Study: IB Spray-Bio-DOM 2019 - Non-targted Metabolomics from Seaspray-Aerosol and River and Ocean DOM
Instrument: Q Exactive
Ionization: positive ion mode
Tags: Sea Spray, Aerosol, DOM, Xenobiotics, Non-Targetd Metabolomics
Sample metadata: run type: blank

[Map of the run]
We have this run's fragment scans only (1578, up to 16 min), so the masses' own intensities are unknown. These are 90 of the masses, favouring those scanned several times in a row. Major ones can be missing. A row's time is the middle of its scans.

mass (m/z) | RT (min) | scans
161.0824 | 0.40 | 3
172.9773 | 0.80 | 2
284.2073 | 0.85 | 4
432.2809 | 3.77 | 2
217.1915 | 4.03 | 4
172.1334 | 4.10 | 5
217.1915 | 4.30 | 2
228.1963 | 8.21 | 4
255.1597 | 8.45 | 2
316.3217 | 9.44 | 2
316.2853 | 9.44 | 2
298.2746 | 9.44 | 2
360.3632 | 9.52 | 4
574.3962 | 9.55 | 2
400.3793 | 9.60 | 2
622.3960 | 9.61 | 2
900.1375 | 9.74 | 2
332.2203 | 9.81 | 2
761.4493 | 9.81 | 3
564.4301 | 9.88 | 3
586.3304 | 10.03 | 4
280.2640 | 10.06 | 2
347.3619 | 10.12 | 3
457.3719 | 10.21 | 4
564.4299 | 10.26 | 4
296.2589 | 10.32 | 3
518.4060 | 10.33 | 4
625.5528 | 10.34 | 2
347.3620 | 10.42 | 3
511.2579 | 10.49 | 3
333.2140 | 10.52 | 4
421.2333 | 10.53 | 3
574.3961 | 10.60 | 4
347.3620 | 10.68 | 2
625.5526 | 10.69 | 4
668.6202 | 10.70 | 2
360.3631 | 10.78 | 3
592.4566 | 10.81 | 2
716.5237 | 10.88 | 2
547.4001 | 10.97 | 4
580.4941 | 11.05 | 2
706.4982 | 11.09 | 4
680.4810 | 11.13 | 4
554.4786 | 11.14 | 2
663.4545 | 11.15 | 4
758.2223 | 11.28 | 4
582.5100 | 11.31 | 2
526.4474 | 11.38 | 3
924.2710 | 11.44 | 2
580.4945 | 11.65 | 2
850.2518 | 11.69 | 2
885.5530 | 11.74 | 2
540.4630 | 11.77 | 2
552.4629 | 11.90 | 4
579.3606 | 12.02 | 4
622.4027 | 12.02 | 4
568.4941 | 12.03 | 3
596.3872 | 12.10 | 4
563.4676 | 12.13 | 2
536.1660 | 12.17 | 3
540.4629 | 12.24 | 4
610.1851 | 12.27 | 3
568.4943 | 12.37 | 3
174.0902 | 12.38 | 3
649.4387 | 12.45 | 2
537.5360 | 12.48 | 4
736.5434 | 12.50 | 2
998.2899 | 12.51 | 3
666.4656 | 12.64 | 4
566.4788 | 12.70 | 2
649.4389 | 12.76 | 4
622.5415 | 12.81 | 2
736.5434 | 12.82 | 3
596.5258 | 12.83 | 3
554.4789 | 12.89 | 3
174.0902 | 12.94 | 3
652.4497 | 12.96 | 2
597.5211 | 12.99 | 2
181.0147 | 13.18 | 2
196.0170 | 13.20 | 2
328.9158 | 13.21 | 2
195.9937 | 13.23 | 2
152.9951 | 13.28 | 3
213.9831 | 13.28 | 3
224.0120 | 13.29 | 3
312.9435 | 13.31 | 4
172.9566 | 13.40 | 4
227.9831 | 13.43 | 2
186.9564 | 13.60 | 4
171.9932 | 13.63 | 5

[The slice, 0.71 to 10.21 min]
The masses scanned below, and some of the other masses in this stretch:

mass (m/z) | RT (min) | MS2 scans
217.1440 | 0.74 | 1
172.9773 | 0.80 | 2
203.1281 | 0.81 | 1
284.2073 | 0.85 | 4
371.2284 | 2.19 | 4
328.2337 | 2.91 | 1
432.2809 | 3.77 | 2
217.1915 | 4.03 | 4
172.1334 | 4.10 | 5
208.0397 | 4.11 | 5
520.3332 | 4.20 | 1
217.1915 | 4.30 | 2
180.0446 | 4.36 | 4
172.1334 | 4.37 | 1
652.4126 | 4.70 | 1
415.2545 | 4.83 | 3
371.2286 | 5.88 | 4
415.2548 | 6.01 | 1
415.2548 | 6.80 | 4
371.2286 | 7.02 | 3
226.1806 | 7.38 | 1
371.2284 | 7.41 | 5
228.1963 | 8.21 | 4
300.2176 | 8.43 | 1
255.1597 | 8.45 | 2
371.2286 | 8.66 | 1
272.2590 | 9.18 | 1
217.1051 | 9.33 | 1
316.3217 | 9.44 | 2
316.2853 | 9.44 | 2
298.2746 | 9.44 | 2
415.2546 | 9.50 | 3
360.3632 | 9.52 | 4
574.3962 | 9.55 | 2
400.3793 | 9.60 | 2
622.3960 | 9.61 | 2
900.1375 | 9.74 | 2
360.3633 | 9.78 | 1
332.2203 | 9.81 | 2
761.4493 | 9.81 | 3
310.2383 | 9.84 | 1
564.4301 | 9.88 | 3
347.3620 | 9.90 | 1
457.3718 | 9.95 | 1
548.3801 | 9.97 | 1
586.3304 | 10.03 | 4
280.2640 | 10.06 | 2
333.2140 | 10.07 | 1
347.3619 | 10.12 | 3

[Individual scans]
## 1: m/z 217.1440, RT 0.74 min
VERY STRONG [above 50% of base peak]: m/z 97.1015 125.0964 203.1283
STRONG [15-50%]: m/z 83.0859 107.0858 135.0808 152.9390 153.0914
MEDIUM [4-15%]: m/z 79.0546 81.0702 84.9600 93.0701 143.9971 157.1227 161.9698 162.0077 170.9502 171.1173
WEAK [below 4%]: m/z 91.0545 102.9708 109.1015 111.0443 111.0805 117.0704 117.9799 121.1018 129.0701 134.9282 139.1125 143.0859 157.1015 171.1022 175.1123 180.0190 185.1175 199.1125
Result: [M+H]+ of C11H20O4; a weak lead is Dimethyl azelate, COC(=O)CCCCCCCC(=O)OC or something close to it. (p = 0.52). Class: Fatty Acyls.
Candidates for C11H20O4 [M+H]+, with the chance of each:
Dimethyl azelate, COC(=O)CCCCCCCC(=O)OC 41%
10-Methoxy-10-oxodecanoic acid, COC(=O)CCCCCCCCC(=O)O 4%
not listed 55%
Fragment ions:
203.1283 = C10H19O4+ (CH2 lost)
157.1227 = C9H17O2+ (C2H4O2 lost)
153.0914 = C9H13O2+
135.0808 = C9H11O+
125.0964 = C8H13O+ (C3H8O3 lost)
107.0858 = C8H11+
97.1015 = C7H13+
93.0701 = C7H9+
83.0859 = C6H11+
81.0702 = C6H9+
79.0546 = C6H7+

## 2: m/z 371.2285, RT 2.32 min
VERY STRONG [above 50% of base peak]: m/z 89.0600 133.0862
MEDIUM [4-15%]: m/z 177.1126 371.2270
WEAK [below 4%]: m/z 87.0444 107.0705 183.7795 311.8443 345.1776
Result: Tentatively Octaethylene glycol, OCCOCCOCCOCCOCCOCCOCCOCCO (C16H34O9, [M+H]+). (p = 0.70). Class: Organooxygen compounds.
Candidates for C16H34O9 [M+H]+, with the chance of each:
Octaethylene glycol, OCCOCCOCCOCCOCCOCCOCCOCCO 70%
not listed 30%
Fragment ions:
371.2270 = C16H35O9+ (precursor)
177.1126 = C8H17O4+
133.0862 = C6H13O3+
89.0600 = C4H9O2+

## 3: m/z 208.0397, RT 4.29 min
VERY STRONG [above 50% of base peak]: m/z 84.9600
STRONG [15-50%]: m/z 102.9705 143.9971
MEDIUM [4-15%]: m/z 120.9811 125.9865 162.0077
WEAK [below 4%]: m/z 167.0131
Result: Probably not a sample metabolite as such: calcium adduct ion, CaC7H10N3O2+. (p = 0.80)

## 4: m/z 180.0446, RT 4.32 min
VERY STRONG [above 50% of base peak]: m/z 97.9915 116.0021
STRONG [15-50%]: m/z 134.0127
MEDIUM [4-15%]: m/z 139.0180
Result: Probably not a sample metabolite as such: calcium adduct ion, CaC6H10N3O+. (p = 0.90)

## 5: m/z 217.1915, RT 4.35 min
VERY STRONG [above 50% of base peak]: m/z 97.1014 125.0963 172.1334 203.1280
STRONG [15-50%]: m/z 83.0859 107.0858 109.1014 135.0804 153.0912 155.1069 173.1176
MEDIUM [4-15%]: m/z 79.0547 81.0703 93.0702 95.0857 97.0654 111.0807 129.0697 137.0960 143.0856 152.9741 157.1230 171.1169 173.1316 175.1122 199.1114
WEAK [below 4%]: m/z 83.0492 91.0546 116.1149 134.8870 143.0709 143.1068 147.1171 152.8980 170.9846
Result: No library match. Formula: undetermined. Precursor loses C2H7N to 172.1334. Small ions: 172.1334 C9H18NO2+, 157.1230 C9H17O2+, 109.1014 C8H13+, 97.1014 C7H13+, 95.0857 C7H11+, 83.0859 C6H11+, 81.0703 C6H9+.

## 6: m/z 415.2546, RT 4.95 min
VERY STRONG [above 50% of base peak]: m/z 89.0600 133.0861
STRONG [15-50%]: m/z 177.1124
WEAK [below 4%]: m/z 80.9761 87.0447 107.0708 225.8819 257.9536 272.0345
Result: Tentatively Nonaethylene glycol, OCCOCCOCCOCCOCCOCCOCCOCCOCCO (C18H38O10, [M+H]+). (p = 0.67). Class: Organooxygen compounds.
Candidates for C18H38O10 [M+H]+, with the chance of each:
Nonaethylene glycol, OCCOCCOCCOCCOCCOCCOCCOCCOCCO 67%
not listed 33%
Fragment ions:
177.1124 = C8H17O4+
133.0861 = C6H13O3+
89.0600 = C4H9O2+

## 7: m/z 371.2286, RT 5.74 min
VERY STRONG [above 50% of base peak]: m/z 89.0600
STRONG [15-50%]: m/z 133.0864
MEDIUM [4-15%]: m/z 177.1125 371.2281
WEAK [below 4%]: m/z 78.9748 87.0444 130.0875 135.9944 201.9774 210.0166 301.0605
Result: Tentatively Octaethylene glycol, OCCOCCOCCOCCOCCOCCOCCOCCO (C16H34O9, [M+H]+). (p = 0.69). Class: Organooxygen compounds.
Candidates for C16H34O9 [M+H]+, with the chance of each:
Octaethylene glycol, OCCOCCOCCOCCOCCOCCOCCOCCO 69%
not listed 31%
Fragment ions:
371.2281 = C16H35O9+ (precursor)
177.1125 = C8H17O4+
133.0864 = C6H13O3+
89.0600 = C4H9O2+

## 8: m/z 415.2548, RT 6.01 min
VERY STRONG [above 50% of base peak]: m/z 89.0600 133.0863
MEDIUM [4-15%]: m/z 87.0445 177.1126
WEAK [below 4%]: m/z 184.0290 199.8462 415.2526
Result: Tentatively Nonaethylene glycol, OCCOCCOCCOCCOCCOCCOCCOCCOCCO (C18H38O10, [M+H]+). (p = 0.67). Class: Organooxygen compounds.
Candidates for C18H38O10 [M+H]+, with the chance of each:
Nonaethylene glycol, OCCOCCOCCOCCOCCOCCOCCOCCOCCO 67%
not listed 33%
Fragment ions:
415.2526 = C18H39O10+ (precursor)
177.1126 = C8H17O4+
133.0863 = C6H13O3+
89.0600 = C4H9O2+
87.0445 = C4H7O2+

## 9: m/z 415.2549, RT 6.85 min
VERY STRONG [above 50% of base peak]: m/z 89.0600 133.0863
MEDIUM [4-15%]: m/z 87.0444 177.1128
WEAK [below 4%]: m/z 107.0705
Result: Tentatively Nonaethylene glycol, OCCOCCOCCOCCOCCOCCOCCOCCOCCO (C18H38O10, [M+H]+). (p = 0.67).
Candidates for C18H38O10 [M+H]+, with the chance of each:
Nonaethylene glycol, OCCOCCOCCOCCOCCOCCOCCOCCOCCO 67%
not listed 33%
Fragment ions:
177.1128 = C8H17O4+
133.0863 = C6H13O3+
89.0600 = C4H9O2+
87.0444 = C4H7O2+

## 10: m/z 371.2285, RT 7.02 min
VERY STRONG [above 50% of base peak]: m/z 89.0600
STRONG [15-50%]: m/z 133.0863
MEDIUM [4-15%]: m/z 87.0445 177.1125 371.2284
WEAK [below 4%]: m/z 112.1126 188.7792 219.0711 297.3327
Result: Tentatively Octaethylene glycol, OCCOCCOCCOCCOCCOCCOCCOCCO (C16H34O9, [M+H]+). (p = 0.69). Class: Organooxygen compounds.
Candidates for C16H34O9 [M+H]+, with the chance of each:
Octaethylene glycol, OCCOCCOCCOCCOCCOCCOCCOCCO 69%
not listed 31%
Fragment ions:
371.2284 = C16H35O9+ (precursor)
177.1125 = C8H17O4+
133.0863 = C6H13O3+
89.0600 = C4H9O2+
87.0445 = C4H7O2+

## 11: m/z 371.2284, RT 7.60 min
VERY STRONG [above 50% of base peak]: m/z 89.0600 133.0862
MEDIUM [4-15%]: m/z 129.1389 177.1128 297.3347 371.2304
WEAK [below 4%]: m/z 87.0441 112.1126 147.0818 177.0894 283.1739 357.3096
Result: Tentatively Octaethylene glycol, OCCOCCOCCOCCOCCOCCOCCOCCO (C16H34O9, [M+H]+). (p = 0.69). Class: Organooxygen compounds.
Candidates for C16H34O9 [M+H]+, with the chance of each:
Octaethylene glycol, OCCOCCOCCOCCOCCOCCOCCOCCO 69%
not listed 31%
Fragment ions:
371.2304 = C16H35O9+ (precursor)
177.1128 = C8H17O4+
133.0862 = C6H13O3+
89.0600 = C4H9O2+

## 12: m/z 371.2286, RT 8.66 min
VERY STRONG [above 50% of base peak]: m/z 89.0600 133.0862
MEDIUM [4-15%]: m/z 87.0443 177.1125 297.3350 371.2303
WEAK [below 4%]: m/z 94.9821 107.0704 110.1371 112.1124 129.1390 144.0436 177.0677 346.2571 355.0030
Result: Tentatively Octaethylene glycol, OCCOCCOCCOCCOCCOCCOCCOCCO (C16H34O9, [M+H]+). (p = 0.69). Class: Organooxygen compounds.
Candidates for C16H34O9 [M+H]+, with the chance of each:
Octaethylene glycol, OCCOCCOCCOCCOCCOCCOCCOCCO 69%
not listed 31%
Fragment ions:
371.2303 = C16H35O9+ (precursor)
177.1125 = C8H17O4+
133.0862 = C6H13O3+
89.0600 = C4H9O2+
87.0443 = C4H7O2+

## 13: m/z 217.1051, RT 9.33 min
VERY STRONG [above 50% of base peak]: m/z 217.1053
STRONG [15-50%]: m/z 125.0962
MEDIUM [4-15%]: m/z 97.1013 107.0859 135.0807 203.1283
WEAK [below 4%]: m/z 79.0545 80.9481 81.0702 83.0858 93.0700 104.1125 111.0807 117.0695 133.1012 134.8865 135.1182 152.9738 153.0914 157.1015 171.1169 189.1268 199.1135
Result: Ion formula probably C8H18NaO5+. (p = 0.76).
Fragment ions:
217.1053 = C8H18NaO5+ (precursor)
125.0962 = C8H13O+
111.0807 = C7H11O+
107.0859 = C8H11+
97.1013 = C7H13+
93.0700 = C7H9+
83.0858 = C6H11+
81.0702 = C6H9+
79.0545 = C6H7+

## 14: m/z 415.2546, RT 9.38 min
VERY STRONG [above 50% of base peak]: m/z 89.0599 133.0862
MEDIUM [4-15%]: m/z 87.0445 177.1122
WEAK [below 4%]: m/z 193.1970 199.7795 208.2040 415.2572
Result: Tentatively Nonaethylene glycol, OCCOCCOCCOCCOCCOCCOCCOCCOCCO (C18H38O10, [M+H]+). (p = 0.66). Class: Organooxygen compounds.
Candidates for C18H38O10 [M+H]+, with the chance of each:
Nonaethylene glycol, OCCOCCOCCOCCOCCOCCOCCOCCOCCO 66%
not listed 34%
Fragment ions:
415.2572 = C18H39O10+ (precursor)
177.1122 = C8H17O4+
133.0862 = C6H13O3+
89.0599 = C4H9O2+
87.0445 = C4H7O2+

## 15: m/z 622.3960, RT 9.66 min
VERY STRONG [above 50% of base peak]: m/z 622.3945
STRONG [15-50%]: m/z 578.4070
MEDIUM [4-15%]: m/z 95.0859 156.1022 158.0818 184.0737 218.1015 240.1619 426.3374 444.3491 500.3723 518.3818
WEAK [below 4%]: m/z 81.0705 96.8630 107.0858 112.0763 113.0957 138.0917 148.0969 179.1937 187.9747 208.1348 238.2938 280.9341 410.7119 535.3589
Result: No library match. Formula candidates: C34H56NO9+ 0.41. Precursor loses CO2 to 578.4070. Small ions: 158.0818 C7H12NO3+, 156.1022 C8H14NO2+, 148.0969 C6H14NO3+, 138.0917 C8H12NO+, 112.0763 C6H10NO+, 107.0858 C8H11+, 95.0859 C7H11+, 81.0705 C6H9+.

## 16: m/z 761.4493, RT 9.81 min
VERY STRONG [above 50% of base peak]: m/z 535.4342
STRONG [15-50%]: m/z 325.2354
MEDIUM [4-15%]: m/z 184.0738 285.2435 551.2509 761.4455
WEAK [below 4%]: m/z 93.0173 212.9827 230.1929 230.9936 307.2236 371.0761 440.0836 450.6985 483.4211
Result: Probably SQDG 28:0, C37H70O12S, as [M+Na]+. (p = 0.76).
Fragment ions:
761.4455 = C37H70NaO12S+ (precursor)
551.2509 = C23H44NaO11S+
535.4342 = C31H60NaO5+
325.2354 = C17H34NaO4+
285.2435 = C17H33O3+

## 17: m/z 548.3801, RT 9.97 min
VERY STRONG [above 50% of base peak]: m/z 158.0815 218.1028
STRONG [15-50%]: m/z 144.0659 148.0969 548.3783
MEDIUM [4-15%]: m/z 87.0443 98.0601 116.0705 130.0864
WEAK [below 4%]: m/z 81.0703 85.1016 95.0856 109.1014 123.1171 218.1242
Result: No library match. Formula candidates: C28H54NO9+ 0.69. Assuming C28H54NO9+: assigned ions: 218.1028 C9H16NO5+, 158.0815 C7H12NO3+, 148.0969 C6H14NO3+, 144.0659 C6H10NO3+, 130.0864 C6H12NO2+, 116.0705 C5H10NO2+, 98.0601 C5H8NO+, 87.0443 C4H7O2+.

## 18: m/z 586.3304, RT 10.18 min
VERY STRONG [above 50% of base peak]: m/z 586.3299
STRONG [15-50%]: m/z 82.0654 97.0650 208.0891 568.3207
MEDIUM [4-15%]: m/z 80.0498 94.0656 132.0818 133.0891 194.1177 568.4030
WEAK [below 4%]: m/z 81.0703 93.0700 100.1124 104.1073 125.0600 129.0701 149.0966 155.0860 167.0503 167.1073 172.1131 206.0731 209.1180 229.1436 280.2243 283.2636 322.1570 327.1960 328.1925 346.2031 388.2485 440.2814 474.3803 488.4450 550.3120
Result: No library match. Formula: undetermined. Precursor loses H2O to 568.3207. Small ions: 167.1073 C10H15O2+, 155.0860 C12H11+, 149.0966 C10H13O+, 129.0701 C10H9+, 125.0600 C7H9O2+, 104.1073 C5H14NO+, 100.1124 C6H14N+, 97.0650 C6H9O+, 94.0656 C6H8N+, 93.0700 C7H9+, 82.0654 C5H8N+, 81.0703 C6H9+, 80.0498 C5H6N+.

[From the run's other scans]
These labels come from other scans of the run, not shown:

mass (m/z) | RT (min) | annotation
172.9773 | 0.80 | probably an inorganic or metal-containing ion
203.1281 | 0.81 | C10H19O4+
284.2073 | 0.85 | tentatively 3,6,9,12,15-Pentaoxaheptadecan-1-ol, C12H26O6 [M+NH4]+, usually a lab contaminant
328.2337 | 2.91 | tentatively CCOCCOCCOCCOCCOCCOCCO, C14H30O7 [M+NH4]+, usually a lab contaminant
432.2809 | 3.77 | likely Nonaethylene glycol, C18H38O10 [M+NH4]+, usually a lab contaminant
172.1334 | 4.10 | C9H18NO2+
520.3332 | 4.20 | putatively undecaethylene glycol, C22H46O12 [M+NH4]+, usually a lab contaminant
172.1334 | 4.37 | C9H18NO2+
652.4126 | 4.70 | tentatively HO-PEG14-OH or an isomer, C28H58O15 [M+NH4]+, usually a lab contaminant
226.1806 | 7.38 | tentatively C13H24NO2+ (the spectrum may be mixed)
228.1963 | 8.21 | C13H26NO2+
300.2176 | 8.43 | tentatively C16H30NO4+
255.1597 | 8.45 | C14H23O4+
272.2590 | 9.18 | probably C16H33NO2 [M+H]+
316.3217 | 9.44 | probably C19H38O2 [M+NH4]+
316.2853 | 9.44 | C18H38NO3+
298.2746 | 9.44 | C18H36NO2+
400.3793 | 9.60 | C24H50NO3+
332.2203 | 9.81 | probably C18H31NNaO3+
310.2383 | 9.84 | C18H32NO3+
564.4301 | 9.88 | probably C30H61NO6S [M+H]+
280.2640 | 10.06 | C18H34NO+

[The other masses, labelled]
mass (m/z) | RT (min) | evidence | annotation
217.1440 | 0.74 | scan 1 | tentatively Dimethyl azelate or an isomer, C11H20O4 [M+H]+
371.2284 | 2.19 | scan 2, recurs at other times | tentatively Octaethylene glycol, C16H34O9 [M+H]+, usually a lab contaminant (perhaps background, or a peak's tail)
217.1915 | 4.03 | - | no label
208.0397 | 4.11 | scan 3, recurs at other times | probably a calcium adduct ion (perhaps background, or a peak's tail)
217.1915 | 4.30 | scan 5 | no label
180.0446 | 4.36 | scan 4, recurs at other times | probably a calcium adduct ion (perhaps background, or a peak's tail)
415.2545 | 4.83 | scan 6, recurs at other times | tentatively Nonaethylene glycol, C18H38O10 [M+H]+, usually a lab contaminant (perhaps background, or a peak's tail)
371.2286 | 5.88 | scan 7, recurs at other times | tentatively Octaethylene glycol, C16H34O9 [M+H]+, usually a lab contaminant (perhaps background, or a peak's tail)
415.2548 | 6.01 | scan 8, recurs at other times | tentatively Nonaethylene glycol, C18H38O10 [M+H]+, usually a lab contaminant (perhaps background, or a peak's tail)
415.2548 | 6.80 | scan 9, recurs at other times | tentatively Nonaethylene glycol, C18H38O10 [M+H]+, usually a lab contaminant (perhaps background, or a peak's tail)
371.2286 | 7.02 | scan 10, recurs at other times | tentatively Octaethylene glycol, C16H34O9 [M+H]+, usually a lab contaminant (perhaps background, or a peak's tail)
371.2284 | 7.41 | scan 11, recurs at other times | tentatively Octaethylene glycol, C16H34O9 [M+H]+, usually a lab contaminant (perhaps background, or a peak's tail)
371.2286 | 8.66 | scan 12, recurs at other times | tentatively Octaethylene glycol, C16H34O9 [M+H]+, usually a lab contaminant (perhaps background, or a peak's tail)
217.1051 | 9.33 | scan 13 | tentatively C8H18NaO5+
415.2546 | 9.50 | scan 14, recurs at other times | tentatively Nonaethylene glycol, C18H38O10 [M+H]+, usually a lab contaminant (perhaps background, or a peak's tail)
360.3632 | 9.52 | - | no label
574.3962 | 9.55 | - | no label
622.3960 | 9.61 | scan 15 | no label
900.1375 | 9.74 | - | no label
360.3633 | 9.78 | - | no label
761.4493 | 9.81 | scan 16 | likely SQDG 28:0, C37H70O12S [M+Na]+
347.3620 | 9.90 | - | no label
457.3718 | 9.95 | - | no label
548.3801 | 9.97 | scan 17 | no label
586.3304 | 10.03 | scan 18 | no label
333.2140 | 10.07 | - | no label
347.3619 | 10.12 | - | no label